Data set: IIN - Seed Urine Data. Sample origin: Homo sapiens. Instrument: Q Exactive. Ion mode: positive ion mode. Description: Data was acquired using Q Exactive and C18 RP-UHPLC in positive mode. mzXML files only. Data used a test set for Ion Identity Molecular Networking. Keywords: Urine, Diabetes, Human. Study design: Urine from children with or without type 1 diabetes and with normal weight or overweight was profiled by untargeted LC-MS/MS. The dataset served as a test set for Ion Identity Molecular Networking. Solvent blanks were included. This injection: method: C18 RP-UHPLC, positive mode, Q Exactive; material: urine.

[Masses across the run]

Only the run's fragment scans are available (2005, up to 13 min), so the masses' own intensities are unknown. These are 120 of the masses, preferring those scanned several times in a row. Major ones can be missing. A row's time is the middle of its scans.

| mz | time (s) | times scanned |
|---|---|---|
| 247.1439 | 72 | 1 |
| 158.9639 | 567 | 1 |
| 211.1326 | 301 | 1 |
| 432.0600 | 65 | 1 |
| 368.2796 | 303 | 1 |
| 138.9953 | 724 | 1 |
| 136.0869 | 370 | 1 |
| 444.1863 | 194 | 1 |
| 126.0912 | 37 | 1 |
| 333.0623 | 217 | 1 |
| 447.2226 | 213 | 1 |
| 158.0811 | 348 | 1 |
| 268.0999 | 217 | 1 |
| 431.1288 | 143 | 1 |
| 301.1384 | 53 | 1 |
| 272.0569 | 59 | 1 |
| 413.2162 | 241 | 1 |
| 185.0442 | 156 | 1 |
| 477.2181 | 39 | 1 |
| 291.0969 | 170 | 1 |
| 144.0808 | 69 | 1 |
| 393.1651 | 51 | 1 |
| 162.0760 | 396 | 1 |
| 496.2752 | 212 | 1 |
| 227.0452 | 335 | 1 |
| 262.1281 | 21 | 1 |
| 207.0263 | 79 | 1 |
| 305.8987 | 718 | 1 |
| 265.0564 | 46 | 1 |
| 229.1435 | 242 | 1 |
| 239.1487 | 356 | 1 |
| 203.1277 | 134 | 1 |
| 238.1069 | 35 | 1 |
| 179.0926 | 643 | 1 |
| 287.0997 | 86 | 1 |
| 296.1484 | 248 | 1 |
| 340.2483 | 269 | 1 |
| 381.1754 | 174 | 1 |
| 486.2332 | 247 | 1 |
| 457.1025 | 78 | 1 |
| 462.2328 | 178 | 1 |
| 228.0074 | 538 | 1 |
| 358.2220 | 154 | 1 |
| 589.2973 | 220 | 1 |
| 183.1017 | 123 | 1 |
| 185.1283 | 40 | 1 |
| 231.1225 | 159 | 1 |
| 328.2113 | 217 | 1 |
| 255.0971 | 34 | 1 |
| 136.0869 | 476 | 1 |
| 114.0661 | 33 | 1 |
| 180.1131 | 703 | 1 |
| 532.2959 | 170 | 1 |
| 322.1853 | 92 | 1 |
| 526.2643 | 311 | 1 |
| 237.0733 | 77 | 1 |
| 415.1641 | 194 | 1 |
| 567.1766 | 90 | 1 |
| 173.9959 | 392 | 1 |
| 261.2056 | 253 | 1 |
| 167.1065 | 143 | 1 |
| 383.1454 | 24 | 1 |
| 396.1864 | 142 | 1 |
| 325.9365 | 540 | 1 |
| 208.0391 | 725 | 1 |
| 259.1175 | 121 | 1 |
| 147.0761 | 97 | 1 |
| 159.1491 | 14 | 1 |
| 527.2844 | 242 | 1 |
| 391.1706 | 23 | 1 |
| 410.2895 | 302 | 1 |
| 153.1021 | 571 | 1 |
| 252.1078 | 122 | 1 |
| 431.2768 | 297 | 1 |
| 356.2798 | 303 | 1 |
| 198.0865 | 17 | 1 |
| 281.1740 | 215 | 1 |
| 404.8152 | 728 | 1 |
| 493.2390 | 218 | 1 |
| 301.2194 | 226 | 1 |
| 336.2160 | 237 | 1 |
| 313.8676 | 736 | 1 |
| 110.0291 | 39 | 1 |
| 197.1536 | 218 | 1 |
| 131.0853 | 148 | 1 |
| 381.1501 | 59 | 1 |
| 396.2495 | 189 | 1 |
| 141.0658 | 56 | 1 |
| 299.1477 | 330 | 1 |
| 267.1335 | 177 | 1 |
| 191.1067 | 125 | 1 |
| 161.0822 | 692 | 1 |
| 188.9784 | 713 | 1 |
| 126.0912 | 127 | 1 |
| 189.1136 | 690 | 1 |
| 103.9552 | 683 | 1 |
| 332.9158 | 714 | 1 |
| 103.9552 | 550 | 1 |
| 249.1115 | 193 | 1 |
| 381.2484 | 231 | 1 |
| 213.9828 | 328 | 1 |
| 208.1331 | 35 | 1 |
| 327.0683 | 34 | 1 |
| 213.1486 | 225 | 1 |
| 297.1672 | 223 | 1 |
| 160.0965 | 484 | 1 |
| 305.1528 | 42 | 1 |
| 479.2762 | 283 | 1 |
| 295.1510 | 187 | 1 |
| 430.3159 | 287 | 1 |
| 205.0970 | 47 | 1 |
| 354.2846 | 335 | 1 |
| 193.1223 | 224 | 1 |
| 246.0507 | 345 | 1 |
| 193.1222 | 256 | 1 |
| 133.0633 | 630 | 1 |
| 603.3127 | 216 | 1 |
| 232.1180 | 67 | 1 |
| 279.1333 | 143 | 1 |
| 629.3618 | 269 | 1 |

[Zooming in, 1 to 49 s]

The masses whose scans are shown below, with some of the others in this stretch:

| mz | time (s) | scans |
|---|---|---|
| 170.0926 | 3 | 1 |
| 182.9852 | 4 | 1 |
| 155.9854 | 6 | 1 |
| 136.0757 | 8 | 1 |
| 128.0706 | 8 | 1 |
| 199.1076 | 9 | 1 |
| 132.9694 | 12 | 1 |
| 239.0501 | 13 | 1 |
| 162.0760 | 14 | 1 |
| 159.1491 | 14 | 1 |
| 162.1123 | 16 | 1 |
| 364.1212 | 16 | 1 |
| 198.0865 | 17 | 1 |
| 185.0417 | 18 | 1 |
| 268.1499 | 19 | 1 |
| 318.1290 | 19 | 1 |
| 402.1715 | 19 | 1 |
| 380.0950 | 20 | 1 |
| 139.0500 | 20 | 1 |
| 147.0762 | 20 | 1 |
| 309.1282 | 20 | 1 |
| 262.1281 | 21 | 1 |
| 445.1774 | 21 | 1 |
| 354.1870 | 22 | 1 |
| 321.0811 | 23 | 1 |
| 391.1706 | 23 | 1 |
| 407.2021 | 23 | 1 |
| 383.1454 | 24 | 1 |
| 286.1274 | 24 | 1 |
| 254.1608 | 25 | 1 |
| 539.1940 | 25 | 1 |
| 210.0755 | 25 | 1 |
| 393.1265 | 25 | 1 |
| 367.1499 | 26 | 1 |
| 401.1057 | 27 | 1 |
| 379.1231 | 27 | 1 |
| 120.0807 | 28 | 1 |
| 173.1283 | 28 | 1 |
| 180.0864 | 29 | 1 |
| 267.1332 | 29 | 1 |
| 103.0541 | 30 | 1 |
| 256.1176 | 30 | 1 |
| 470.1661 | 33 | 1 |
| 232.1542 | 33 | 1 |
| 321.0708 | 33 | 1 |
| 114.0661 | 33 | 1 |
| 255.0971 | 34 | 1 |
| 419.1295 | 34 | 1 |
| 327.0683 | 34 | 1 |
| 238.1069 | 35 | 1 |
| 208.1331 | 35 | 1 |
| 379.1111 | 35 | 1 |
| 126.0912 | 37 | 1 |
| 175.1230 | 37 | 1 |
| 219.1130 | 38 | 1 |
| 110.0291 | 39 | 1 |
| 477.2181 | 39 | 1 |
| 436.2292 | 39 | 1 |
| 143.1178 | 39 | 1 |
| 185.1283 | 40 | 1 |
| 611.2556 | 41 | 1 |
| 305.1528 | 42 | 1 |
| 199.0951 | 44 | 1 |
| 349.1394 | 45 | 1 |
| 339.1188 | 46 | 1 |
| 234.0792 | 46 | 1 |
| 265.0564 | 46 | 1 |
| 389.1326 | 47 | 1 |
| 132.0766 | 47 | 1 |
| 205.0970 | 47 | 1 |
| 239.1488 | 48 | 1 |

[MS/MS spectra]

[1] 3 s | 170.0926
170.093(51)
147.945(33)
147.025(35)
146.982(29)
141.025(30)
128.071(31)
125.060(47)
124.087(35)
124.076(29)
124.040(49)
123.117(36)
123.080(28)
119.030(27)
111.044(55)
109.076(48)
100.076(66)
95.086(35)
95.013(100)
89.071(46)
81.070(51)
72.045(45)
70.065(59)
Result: C7H12N3O2+; most likely C7H11N3O2 as [M+H]+. No structure assigned. (p = 0.92).
Peak formulas, by exact mass: m/z 170.093 C7H12N3O2+ (precursor) | m/z 128.071 C6H10NO2+ (loss of CH2N2) | m/z 124.087 C6H10N3+ (loss of CH2O2) | m/z 124.040 C6H6NO2+ (loss of CH6N2) | m/z 111.044 C6H7O2+ (loss of CH5N3) | m/z 109.076 C6H9N2+ (loss of CH3NO2) | m/z 100.076 C5H10NO+ (loss of C2H2N2O) | m/z 95.013 C5H3O2+ (loss of C2H9N3) | m/z 89.071 C3H9N2O+ (loss of C4H3NO) | m/z 81.070 C6H9+ (loss of CH3N3O2) | m/z 72.045 C3H6NO+ (loss of C4H6N2O) | m/z 70.065 C4H8N+ (loss of C3H4N2O2)
Structure candidates, most likely first: 3-methylhistidine, C[n+]1c[nH]cc1CC(N)C(=O)O as [M+H]+ (0.07) | 1-Methyl-L-histidine, Cn1cnc(CC(N)C(=O)O)c1 as [M+H]+ (0.04) | something else (0.89)

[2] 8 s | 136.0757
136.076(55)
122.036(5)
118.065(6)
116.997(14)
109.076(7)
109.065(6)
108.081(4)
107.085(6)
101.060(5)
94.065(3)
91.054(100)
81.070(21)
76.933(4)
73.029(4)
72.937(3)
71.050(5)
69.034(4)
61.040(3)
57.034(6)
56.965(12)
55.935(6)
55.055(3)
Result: Ion formula C8H10NO+; adduct and structure open. (p = 1.00).
Peak formulas, by exact mass: m/z 136.076 C8H10NO+ (precursor) | m/z 118.065 C8H8N+ (loss of H2O) | m/z 109.065 C7H9O+ (loss of HCN) | m/z 91.054 C7H7+ (loss of CH3NO) | m/z 81.070 C6H9+ (loss of C2HNO) | m/z 71.050 C4H7O+ (loss of C4H3N) | m/z 57.034 C3H5O+ (loss of C5H5N)

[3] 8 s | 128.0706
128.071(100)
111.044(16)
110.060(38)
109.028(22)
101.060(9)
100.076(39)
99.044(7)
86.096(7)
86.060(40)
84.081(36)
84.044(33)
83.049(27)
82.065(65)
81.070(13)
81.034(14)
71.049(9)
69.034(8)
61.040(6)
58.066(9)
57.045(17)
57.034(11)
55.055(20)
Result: Ion formula C6H10NO2+; adduct and structure open. (p = 1.00).
Peak formulas, by exact mass: m/z 128.071 C6H10NO2+ (precursor) | m/z 111.044 C6H7O2+ (loss of NH3) | m/z 110.060 C6H8NO+ (loss of H2O) | m/z 101.060 C5H9O2+ (loss of HCN) | m/z 100.076 C5H10NO+ (loss of CO) | m/z 99.044 C5H7O2+ (loss of CH3N) | m/z 86.060 C4H8NO+ (loss of C2H2O) | m/z 84.081 C5H10N+ (loss of CO2) | m/z 84.044 C4H6NO+ (loss of C2H4O) | m/z 83.049 C5H7O+ (loss of CH3NO) | m/z 82.065 C5H8N+ (loss of CH2O2) | m/z 81.034 C5H5O+ (loss of CH5NO) | m/z 71.049 C4H7O+ (loss of C2H3NO) | m/z 69.034 C4H5O+ (loss of C2H5NO) | m/z 58.066 C3H8N+ (loss of C3H2O2) | m/z 57.034 C3H5O+ (loss of C3H5NO) | m/z 55.055 C4H7+ (loss of C2H3NO2)

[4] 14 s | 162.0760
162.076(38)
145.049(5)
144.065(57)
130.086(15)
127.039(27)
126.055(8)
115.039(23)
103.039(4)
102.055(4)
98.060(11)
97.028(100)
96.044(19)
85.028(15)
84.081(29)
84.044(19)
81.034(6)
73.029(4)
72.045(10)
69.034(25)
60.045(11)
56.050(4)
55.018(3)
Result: Ion formula C6H12NO4+; adduct and structure open. (p = 1.00).
Peak formulas, by exact mass: m/z 162.076 C6H12NO4+ (precursor) | m/z 145.049 C6H9O4+ (loss of NH3) | m/z 144.065 C6H10NO3+ (loss of H2O) | m/z 127.039 C6H7O3+ (loss of H2O + NH3) | m/z 126.055 C6H8NO2+ (loss of 2 H2O) | m/z 115.039 C5H7O3+ (loss of CH5NO) | m/z 98.060 C5H8NO+ (loss of CH2O2 + H2O) | m/z 97.028 C5H5O2+ | m/z 96.044 C5H6NO+ | m/z 85.028 C4H5O2+ (loss of C2H7NO2) | m/z 84.081 C5H10N+ (loss of CH2O4) | m/z 84.044 C4H6NO+ (loss of C2H6O3) | m/z 81.034 C5H5O+ | m/z 72.045 C3H6NO+ (loss of C3H6O3) | m/z 69.034 C4H5O+ (loss of C2H7NO3) | m/z 60.045 C2H6NO+ (loss of C4H6O3)

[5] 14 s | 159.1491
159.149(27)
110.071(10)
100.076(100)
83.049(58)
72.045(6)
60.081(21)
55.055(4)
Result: Ion formula C8H19N2O+; adduct and structure open. (p = 1.00).
Peak formulas, by exact mass: m/z 159.149 C8H19N2O+ (precursor) | m/z 100.076 C5H10NO+ (loss of C3H9N) | m/z 83.049 C5H7O+ | m/z 72.045 C3H6NO+ (loss of C5H13N) | m/z 60.081 C3H10N+ (loss of C5H9NO)
Structure candidates for C8H19N2O [M]+, most likely first: (5-amino-5-oxopentyl)-trimethylazanium, C[N+](C)(C)CCCCC(N)=O (0.16) | CC(CC(N)=O)C[N+](C)(C)C (in silico) (0.15) | (5-amino-5-oxopentan-2-yl)-trimethylazanium, CC(CCC(N)=O)[N+](C)(C)C (0.09) | something else (0.60)

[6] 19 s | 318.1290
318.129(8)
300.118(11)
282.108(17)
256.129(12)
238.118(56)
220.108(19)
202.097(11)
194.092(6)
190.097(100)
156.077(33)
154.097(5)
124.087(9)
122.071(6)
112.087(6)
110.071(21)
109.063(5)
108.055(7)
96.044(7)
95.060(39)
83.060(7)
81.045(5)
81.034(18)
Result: C12H20N3O7+; most likely C12H19N3O7 as [M+H]+. No structure assigned. (p = 0.99).
Peak formulas, by exact mass: m/z 318.129 C12H20N3O7+ (precursor) | m/z 300.118 C12H18N3O6+ (loss of H2O) | m/z 282.108 C12H16N3O5+ (loss of 2 H2O) | m/z 256.129 C11H18N3O4+ (loss of CH2O3) | m/z 238.118 C11H16N3O3+ (loss of CH4O4) | m/z 220.108 C11H14N3O2+ | m/z 202.097 C11H12N3O+ | m/z 194.092 C9H12N3O2+ (loss of C3H8O5) | m/z 190.097 C10H12N3O+ | m/z 156.077 C6H10N3O2+ (loss of C6H10O5) | m/z 154.097 C7H12N3O+ (loss of C5H8O6) | m/z 124.087 C6H10N3+ (loss of C6H10O7) | m/z 122.071 C6H8N3+ (loss of C6H12O7) | m/z 112.087 C5H10N3+ | m/z 110.071 C5H8N3+ | m/z 108.055 C5H6N3+ | m/z 96.044 C5H6NO+ | m/z 95.060 C5H7N2+ | m/z 83.060 C4H7N2+ | m/z 81.045 C4H5N2+ | m/z 81.034 C5H5O+
Structure candidates for C12H19N3O7 [M+H]+, most likely first: <small>D</small>-Fructose-<small>L</small>-histidine, O=C(O)C(Cc1cnc[nH]1)NCC(=O)C(O)C(O)C(O)CO (0.20) | N-(1-Deoxy-1-fructosyl)histidine, O=C(O)C(Cc1c[nH]cn1)NCC1(O)OC(CO)C(O)C1O (0.12) | O=C(O)C(Cc1cnc[nH]1)NCC1(O)OCC(O)C(O)C1O (0.05) | something else (0.63)

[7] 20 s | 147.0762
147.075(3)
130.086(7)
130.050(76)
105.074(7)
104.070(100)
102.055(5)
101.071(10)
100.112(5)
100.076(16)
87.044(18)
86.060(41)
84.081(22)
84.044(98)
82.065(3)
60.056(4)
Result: Ion formula C5H11N2O3+; adduct and structure open. (p = 1.00).
Peak formulas, by exact mass: m/z 147.075 C5H11N2O3+ (precursor) | m/z 130.050 C5H8NO3+ (loss of NH3) | m/z 104.070 C4H10NO2+ (loss of HNCO) | m/z 102.055 C4H8NO2+ (loss of CH3NO) | m/z 101.071 C4H9N2O+ (loss of CH2O2) | m/z 87.044 C4H7O2+ (loss of CH4N2O) | m/z 86.060 C4H8NO+ (loss of CH3NO2) | m/z 84.044 C4H6NO+ (loss of CH5NO2)

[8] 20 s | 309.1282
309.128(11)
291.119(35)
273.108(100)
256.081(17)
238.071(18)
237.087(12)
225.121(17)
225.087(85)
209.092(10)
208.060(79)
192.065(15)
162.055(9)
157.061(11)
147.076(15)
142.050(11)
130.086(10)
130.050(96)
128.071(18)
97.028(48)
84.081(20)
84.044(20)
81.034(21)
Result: C11H21N2O8+; most likely C11H20N2O8 as [M+H]+. No structure assigned. (p = 0.99).
Peak formulas, by exact mass: m/z 309.128 C11H21N2O8+ (precursor) | m/z 291.119 C11H19N2O7+ (loss of H2O) | m/z 273.108 C11H17N2O6+ (loss of 2 H2O) | m/z 256.081 C11H14NO6+ (loss of 2 H2O + NH3) | m/z 238.071 C11H12NO5+ | m/z 237.087 C11H13N2O4+ | m/z 225.087 C10H13N2O4+ | m/z 209.092 C10H13N2O3+ | m/z 208.060 C10H10NO4+ | m/z 192.065 C10H10NO3+ | m/z 162.055 C9H8NO2+ | m/z 157.061 C6H9N2O3+ (loss of C5H12O5) | m/z 147.076 C5H11N2O3+ (loss of C6H10O5) | m/z 142.050 C6H8NO3+ (loss of C5H13NO5) | m/z 130.086 C6H12NO2+ (loss of C5H9NO6) | m/z 130.050 C5H8NO3+ (loss of C6H13NO5) | m/z 128.071 C6H10NO2+ (loss of C5H11NO6) | m/z 97.028 C5H5O2+ | m/z 84.081 C5H10N+ | m/z 84.044 C4H6NO+ | m/z 81.034 C5H5O+
Structure candidates for C11H20N2O8 [M+H]+, most likely first: NC(=O)CCC(NCC(=O)C(O)C(O)C(O)CO)C(=O)O (0.45) | NC(=O)CCC(NC(C=O)C(O)C(O)C(O)CO)C(=O)O (in silico) (0.03) | something else (0.52)

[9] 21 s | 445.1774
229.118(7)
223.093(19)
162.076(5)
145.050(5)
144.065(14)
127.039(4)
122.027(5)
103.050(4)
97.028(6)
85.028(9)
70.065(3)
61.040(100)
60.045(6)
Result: C14H29N4O12+; most likely C7H14N2O6 as [2M+H]+. No structure assigned. (p = 0.86). Class: Organooxygen compounds. This ion alone may not settle the call.
Peak formulas, by exact mass: m/z 229.118 C10H17N2O4+ | m/z 223.093 C7H15N2O6+ | m/z 162.076 C6H12NO4+ | m/z 145.050 C6H9O4+ | m/z 144.065 C6H10NO3+ | m/z 127.039 C6H7O3+ | m/z 103.050 C3H7N2O2+ | m/z 97.028 C5H5O2+ | m/z 85.028 C4H5O2+ | m/z 60.045 C2H6NO+

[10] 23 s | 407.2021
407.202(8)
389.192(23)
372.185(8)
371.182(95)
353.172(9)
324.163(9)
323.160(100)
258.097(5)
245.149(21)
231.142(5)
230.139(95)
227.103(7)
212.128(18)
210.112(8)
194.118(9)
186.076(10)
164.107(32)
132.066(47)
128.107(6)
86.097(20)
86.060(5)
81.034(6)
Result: C17H31N2O9+; most likely C17H30N2O9 as [M+H]+. No structure assigned. (p = 0.97).
Peak formulas, by exact mass: m/z 407.202 C17H31N2O9+ (precursor) | m/z 389.192 C17H29N2O8+ (loss of H2O) | m/z 371.182 C17H27N2O7+ (loss of 2 H2O) | m/z 353.172 C17H25N2O6+ (loss of 3 H2O) | m/z 323.160 C16H23N2O5+ | m/z 258.097 C11H16NO6+ (loss of C6H15NO3) | m/z 245.149 C11H21N2O4+ (loss of C6H10O5) | m/z 230.139 C11H20NO4+ (loss of C6H11NO5) | m/z 227.103 C10H15N2O4+ (loss of C7H16O5) | m/z 212.128 C11H18NO3+ (loss of C6H13NO6) | m/z 210.112 C11H16NO3+ (loss of C6H15NO6) | m/z 194.118 C11H16NO2+ | m/z 186.076 C8H12NO4+ | m/z 164.107 C10H14NO+ | m/z 132.066 C5H10NO3+ | m/z 128.107 C7H14NO+ | m/z 86.097 C5H12N+ | m/z 86.060 C4H8NO+ | m/z 81.034 C5H5O+

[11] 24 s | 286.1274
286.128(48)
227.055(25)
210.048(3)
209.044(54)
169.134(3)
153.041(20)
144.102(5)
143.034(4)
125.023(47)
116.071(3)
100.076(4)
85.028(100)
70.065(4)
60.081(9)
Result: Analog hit: CAR 6:1;O2 | [M+H]+ | delta -4.0313 | -H4. Likely C13H19NO6, observed as [M+H]+. The formula is firmer than the structure.
Peak formulas, by exact mass: m/z 286.128 C13H20NO6+ (precursor) | m/z 227.055 C10H11O6+ (loss of C3H9N) | m/z 209.044 C10H9O5+ | m/z 144.102 C7H14NO2+ (loss of C6H6O4) | m/z 125.023 C6H5O3+ (loss of C7H15NO3) | m/z 85.028 C4H5O2+ | m/z 60.081 C3H10N+

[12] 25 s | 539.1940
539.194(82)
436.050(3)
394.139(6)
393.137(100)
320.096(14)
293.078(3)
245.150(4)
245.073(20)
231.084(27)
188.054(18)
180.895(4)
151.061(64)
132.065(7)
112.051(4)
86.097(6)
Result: Precursor loses C6H10O4 to 393.137. By mass alone: 151.061 C6H7N4O+, 132.065 C5H10NO3+, 86.097 C5H12N+.

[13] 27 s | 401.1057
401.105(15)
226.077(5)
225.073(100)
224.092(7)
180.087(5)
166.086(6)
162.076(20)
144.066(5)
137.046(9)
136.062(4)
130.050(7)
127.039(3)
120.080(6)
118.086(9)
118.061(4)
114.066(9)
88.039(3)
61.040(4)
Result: C15H22NaO11+; most likely C15H22O11 as [M+Na]+. No structure assigned. This ion alone may not settle the call. (p = 0.87).
Peak formulas, by exact mass: m/z 401.105 C15H22NaO11+ (precursor) | m/z 225.073 C9H14NaO5+ (loss of C6H8O6)

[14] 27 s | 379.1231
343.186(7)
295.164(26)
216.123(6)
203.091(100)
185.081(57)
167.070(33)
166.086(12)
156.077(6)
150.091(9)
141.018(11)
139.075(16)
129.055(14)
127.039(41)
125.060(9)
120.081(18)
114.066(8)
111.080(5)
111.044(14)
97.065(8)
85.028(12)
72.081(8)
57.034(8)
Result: Comes out with scan 13, and the two masses fit one molecule, C15H22O11, as [M+Na]+ there and [M+H]+ here. Going by this scan only: Precursor loses C6H8O6 to 203.091. By mass alone: 156.077 C6H10N3O2+, 150.091 C9H12NO+, 141.018 C6H5O4+, 139.075 C8H11O2+, 129.055 C6H9O3+, 127.039 C6H7O3+, 125.060 C7H9O2+, 120.081 C8H10N+, 114.066 C4H8N3O+, 111.080 C7H11O+, 111.044 C6H7O2+, 97.065 C6H9O+, 85.028 C4H5O2+, 72.081 C4H10N+, 57.034 C3H5O+. Often a marker: 120.081 (phenylalanine immonium); isomers are possible.

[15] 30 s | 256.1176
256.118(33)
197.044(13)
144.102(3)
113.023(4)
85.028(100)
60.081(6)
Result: Ion formula C12H18NO5+; adduct and structure open. (p = 0.99).
Peak formulas, by exact mass: m/z 256.118 C12H18NO5+ (precursor) | m/z 197.044 C9H9O5+ (loss of C3H9N) | m/z 85.028 C4H5O2+ (loss of C8H13NO3) | m/z 60.081 C3H10N+ (loss of C9H8O5)

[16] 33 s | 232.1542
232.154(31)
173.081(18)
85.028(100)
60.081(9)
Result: C11H21NO4, seen as [M+H]+: CAR 4:0. Branching and the place of the chain on the backbone are not determined.
Peak formulas, by exact mass: m/z 232.154 C11H22NO4+ (precursor) | m/z 173.081 C8H13O4+ (loss of C3H9N) | m/z 85.028 C4H5O2+ (loss of C7H17NO2) | m/z 60.081 C3H10N+ (loss of C8H12O4)

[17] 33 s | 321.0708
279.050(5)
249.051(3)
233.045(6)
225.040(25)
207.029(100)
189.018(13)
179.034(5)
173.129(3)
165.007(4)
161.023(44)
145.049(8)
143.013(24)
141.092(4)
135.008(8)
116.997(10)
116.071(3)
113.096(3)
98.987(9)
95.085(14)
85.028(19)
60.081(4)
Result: By mass alone: 145.049 C6H9O4+, 95.085 C7H11+, 85.028 C4H5O2+. Often a marker: 85.028 (the acylcarnitine marker); isomers are possible. Candidate ion formulas, none certain: C10H19NaO8P+, score 0.38; C14H13N2O7+, score 0.25.

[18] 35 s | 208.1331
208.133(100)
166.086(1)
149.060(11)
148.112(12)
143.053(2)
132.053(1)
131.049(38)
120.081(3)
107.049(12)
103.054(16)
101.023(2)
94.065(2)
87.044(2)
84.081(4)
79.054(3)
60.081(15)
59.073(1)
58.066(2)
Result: Ion formula C12H18NO2+; adduct and structure open. (p = 1.00).
Peak formulas, by exact mass: m/z 208.133 C12H18NO2+ (precursor) | m/z 149.060 C9H9O2+ (loss of C3H9N) | m/z 148.112 C10H14N+ (loss of C2H4O2) | m/z 131.049 C9H7O+ | m/z 120.081 C8H10N+ (loss of C4H8O2) | m/z 107.049 C7H7O+ (loss of C5H11NO) | m/z 103.054 C8H7+ (loss of C4H11NO2) | m/z 94.065 C6H8N+ (loss of C6H10O2) | m/z 87.044 C4H7O2+ (loss of C8H11N) | m/z 84.081 C5H10N+ (loss of C7H8O2) | m/z 79.054 C6H7+ (loss of C6H11NO2) | m/z 60.081 C3H10N+ (loss of C9H8O2) | m/z 58.066 C3H8N+ (loss of C9H10O2)

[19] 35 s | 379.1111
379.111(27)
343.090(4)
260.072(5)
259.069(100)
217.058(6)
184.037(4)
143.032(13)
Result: C15H20N2NaO8+; most likely C15H20N2O8 as [M+Na]+. No structure assigned. (p = 0.99).
Peak formulas, by exact mass: m/z 379.111 C15H20N2NaO8+ (precursor) | m/z 259.069 C11H12N2NaO4+ (loss of C4H8O4) | m/z 217.058 C9H10N2NaO3+ (loss of C6H10O5) | m/z 143.032 C4H8NaO4+

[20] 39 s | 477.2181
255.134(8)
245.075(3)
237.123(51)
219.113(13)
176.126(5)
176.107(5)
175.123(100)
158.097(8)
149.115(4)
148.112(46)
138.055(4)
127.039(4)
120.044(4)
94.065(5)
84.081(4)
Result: By mass alone: 158.097 C11H12N+, 148.112 C10H14N+, 94.065 C6H8N+. Candidate ion formulas, none certain: C19H33N4O10+, score 0.21.

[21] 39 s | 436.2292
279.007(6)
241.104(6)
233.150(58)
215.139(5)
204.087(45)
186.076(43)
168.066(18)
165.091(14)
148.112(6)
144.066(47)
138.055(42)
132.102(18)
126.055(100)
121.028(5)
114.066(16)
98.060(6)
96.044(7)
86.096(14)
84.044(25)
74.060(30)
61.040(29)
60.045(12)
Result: C18H34N3O9+; most likely C18H33N3O9 as [M+H]+. No structure assigned. (p = 0.97).
Peak formulas, by exact mass: m/z 233.150 C10H21N2O4+ | m/z 215.139 C10H19N2O3+ | m/z 204.087 C8H14NO5+ | m/z 186.076 C8H12NO4+ | m/z 168.066 C8H10NO3+ | m/z 165.091 C10H13O2+ | m/z 148.112 C10H14N+ | m/z 144.066 C6H10NO3+ | m/z 138.055 C7H8NO2+ | m/z 132.102 C6H14NO2+ | m/z 126.055 C6H8NO2+ | m/z 121.028 C7H5O2+ | m/z 114.066 C4H8N3O+ | m/z 98.060 C5H8NO+ | m/z 96.044 C5H6NO+ | m/z 86.096 C5H12N+ | m/z 84.044 C4H6NO+ | m/z 74.060 C3H8NO+ | m/z 60.045 C2H6NO+
Structure candidates for C18H33N3O9 [M+H]+, most likely first: CC(=O)NC1C(OC(C)C(N)C(=O)NC(CC(C)C)C(=O)O)OC(CO)C(O)C1O (in silico) (0.10) | CCC(C)C(NC(=O)C(N)C(C)OC1OC(CO)C(O)C(O)C1NC(C)=O)C(=O)O (in silico) (0.06) | something else (0.84)

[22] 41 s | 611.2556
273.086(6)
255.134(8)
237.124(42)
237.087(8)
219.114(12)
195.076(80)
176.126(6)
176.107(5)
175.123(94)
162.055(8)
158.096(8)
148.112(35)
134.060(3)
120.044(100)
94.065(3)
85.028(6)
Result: By mass alone: 158.096 C11H12N+, 148.112 C10H14N+, 85.028 C4H5O2+.

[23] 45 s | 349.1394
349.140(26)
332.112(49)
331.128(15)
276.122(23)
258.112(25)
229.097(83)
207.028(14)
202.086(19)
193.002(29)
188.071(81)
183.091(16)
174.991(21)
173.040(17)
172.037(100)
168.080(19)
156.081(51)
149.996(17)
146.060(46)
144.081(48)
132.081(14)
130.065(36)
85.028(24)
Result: C17H21N2O6+; most likely C17H20N2O6 as [M+H]+. No structure assigned. (p = 0.81).
Peak formulas, by exact mass: m/z 349.140 C17H21N2O6+ (precursor) | m/z 332.112 C17H18NO6+ (loss of NH3) | m/z 331.128 C17H19N2O5+ (loss of H2O) | m/z 276.122 C15H18NO4+ (loss of C2H3NO2) | m/z 258.112 C15H16NO3+ (loss of C2H5NO3) | m/z 229.097 C13H13N2O2+ (loss of C4H8O4) | m/z 207.028 C10H7O5+ (loss of C7H14N2O) | m/z 202.086 C12H12NO2+ (loss of C5H9NO4) | m/z 188.071 C11H10NO2+ (loss of C6H11NO4) | m/z 183.091 C12H11N2+ (loss of C5H10O6) | m/z 172.037 C7H8O5+• | m/z 168.080 C12H10N+ (loss of C5H11NO6) | m/z 156.081 C11H10N+ (loss of C6H11NO6) | m/z 146.060 C9H8NO+ | m/z 144.081 C10H10N+ | m/z 132.081 C9H10N+ | m/z 130.065 C9H8N+ | m/z 85.028 C4H5O2+

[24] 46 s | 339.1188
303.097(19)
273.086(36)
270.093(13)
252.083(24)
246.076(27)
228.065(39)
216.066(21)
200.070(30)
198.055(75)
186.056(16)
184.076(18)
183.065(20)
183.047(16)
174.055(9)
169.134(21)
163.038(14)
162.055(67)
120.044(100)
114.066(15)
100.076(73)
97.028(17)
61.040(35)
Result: Ion formula probably C15H19N2O7+. (p = 0.67).
Peak formulas, by exact mass: m/z 303.097 C15H15N2O5+ (loss of 2 H2O) | m/z 246.076 C13H12NO4+ (loss of C2H7NO3) | m/z 228.065 C13H10NO3+ | m/z 216.066 C12H10NO3+ (loss of C3H9NO4) | m/z 200.070 C12H10NO2+ (loss of C3H9NO5) | m/z 198.055 C12H8NO2+ | m/z 184.076 C12H10NO+ (loss of C3H9NO6) | m/z 183.065 C9H11O4+ (loss of C6H8N2O3) | m/z 174.055 C10H8NO2+ (loss of C5H11NO5) | m/z 163.038 C9H7O3+ (loss of C6H12N2O4) | m/z 162.055 C9H8NO2+ (loss of C6H11NO5) | m/z 120.044 C7H6NO+ | m/z 100.076 C5H10NO+ | m/z 97.028 C5H5O2+

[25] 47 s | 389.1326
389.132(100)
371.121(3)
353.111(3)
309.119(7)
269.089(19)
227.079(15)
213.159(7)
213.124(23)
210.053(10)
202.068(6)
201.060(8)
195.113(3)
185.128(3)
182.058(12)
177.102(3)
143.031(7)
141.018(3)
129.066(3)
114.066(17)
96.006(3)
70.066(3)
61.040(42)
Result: Precursor loses C6H10O5 to 227.079. By mass alone: 141.018 C6H5O4+, 129.066 C5H9N2O2+, 114.066 C4H8N3O+, 70.066 C4H8N+.

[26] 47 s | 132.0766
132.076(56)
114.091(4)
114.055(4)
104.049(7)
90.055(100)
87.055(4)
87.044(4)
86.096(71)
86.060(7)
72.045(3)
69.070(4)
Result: [M+H]+ of C4H9N3O2: Creatine, CN(CC(=O)O)C(=N)N, or an isomer much like it. (p = 0.91).
Peak formulas, by exact mass: m/z 132.076 C4H10N3O2+ (precursor) | m/z 90.055 C3H8NO2+ (loss of CH2N2)
Structure candidates for C4H9N3O2 [M+H]+, most likely first: Creatine, CN(CC(=O)O)C(=N)N (0.47) | something else (0.53)

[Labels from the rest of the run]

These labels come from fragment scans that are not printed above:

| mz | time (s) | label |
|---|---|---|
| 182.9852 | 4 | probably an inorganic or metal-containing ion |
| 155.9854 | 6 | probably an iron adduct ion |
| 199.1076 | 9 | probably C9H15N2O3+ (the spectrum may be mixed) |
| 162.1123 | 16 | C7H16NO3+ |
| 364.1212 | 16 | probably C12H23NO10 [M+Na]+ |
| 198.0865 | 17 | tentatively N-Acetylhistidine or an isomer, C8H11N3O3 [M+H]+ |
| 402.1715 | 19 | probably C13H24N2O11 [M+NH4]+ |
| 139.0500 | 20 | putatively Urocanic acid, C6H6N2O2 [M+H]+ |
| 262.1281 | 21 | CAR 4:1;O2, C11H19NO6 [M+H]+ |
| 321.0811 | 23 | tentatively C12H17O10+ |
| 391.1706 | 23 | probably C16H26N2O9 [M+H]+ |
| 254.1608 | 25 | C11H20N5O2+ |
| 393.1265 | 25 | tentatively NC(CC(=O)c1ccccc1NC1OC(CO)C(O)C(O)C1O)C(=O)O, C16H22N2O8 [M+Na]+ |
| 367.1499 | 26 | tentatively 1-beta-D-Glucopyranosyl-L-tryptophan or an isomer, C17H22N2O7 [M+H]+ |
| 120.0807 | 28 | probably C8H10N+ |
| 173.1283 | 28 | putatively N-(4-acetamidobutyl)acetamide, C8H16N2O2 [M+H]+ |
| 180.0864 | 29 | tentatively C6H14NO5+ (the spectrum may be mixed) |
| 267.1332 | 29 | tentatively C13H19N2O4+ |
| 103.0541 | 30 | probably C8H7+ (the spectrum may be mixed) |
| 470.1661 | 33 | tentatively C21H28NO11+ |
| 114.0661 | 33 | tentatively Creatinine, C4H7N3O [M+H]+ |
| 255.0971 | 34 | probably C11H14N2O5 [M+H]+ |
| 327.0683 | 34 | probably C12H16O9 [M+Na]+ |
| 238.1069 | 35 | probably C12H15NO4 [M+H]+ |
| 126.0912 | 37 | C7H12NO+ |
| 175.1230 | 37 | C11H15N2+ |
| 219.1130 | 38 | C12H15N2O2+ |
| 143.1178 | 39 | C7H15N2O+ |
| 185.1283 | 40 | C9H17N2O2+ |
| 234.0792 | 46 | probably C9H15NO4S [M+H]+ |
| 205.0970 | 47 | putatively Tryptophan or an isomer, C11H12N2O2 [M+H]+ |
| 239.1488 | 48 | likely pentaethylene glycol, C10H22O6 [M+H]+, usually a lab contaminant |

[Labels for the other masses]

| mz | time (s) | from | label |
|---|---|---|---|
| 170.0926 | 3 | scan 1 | probably C7H11N3O2 [M+H]+ |
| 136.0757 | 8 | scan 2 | C8H10NO+ |
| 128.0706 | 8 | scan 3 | C6H10NO2+ |
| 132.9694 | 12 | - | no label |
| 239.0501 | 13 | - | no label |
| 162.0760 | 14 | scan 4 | C6H12NO4+ |
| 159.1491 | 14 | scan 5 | C8H19N2O+ |
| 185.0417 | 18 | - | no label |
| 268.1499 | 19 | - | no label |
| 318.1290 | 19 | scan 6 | probably C12H19N3O7 [M+H]+ |
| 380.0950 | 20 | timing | probably [M+K]+ of the molecule that gives 364.1212 (C12H23NO10) |
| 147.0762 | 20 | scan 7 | C5H11N2O3+ |
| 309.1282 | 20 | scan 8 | probably C11H20N2O8 [M+H]+ |
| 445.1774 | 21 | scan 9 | probably C7H14N2O6 [2M+H]+ |
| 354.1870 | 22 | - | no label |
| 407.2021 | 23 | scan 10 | probably C17H30N2O9 [M+H]+ |
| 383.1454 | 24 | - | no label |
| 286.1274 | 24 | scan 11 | probably C13H19NO6 [M+H]+ |
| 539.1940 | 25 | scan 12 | no label |
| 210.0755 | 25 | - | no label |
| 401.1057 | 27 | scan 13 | probably C15H22O11 [M+Na]+ |
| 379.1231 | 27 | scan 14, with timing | probably [M+H]+ of the molecule that gives 401.1057 (C15H22O11) |
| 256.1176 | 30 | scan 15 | C12H18NO5+ |
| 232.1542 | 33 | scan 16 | putatively CAR 4:0, C11H21NO4 [M+H]+ |
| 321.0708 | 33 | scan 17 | no label |
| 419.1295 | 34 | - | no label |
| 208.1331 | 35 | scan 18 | C12H18NO2+ |
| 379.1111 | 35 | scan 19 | probably C15H20N2O8 [M+Na]+ |
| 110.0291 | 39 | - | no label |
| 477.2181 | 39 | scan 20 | no label |
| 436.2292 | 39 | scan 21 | probably C18H33N3O9 [M+H]+ |
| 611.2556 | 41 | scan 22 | no label |
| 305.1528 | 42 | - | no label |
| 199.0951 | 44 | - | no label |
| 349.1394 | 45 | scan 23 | probably C17H20N2O6 [M+H]+ |
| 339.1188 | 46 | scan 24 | tentatively C15H19N2O7+ |
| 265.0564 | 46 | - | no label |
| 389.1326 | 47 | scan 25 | no label |
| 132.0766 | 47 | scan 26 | Creatine or an isomer, C4H9N3O2 [M+H]+ |

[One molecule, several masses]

- At 16 s, 2 masses probably come from one molecule, C12H23NO10: 364.1212 [M+Na]+ and 380.0950 [M+K]+.
- At 27 s, 2 masses probably come from one molecule, C15H22O11: 401.1057 [M+Na]+ and 379.1231 [M+H]+.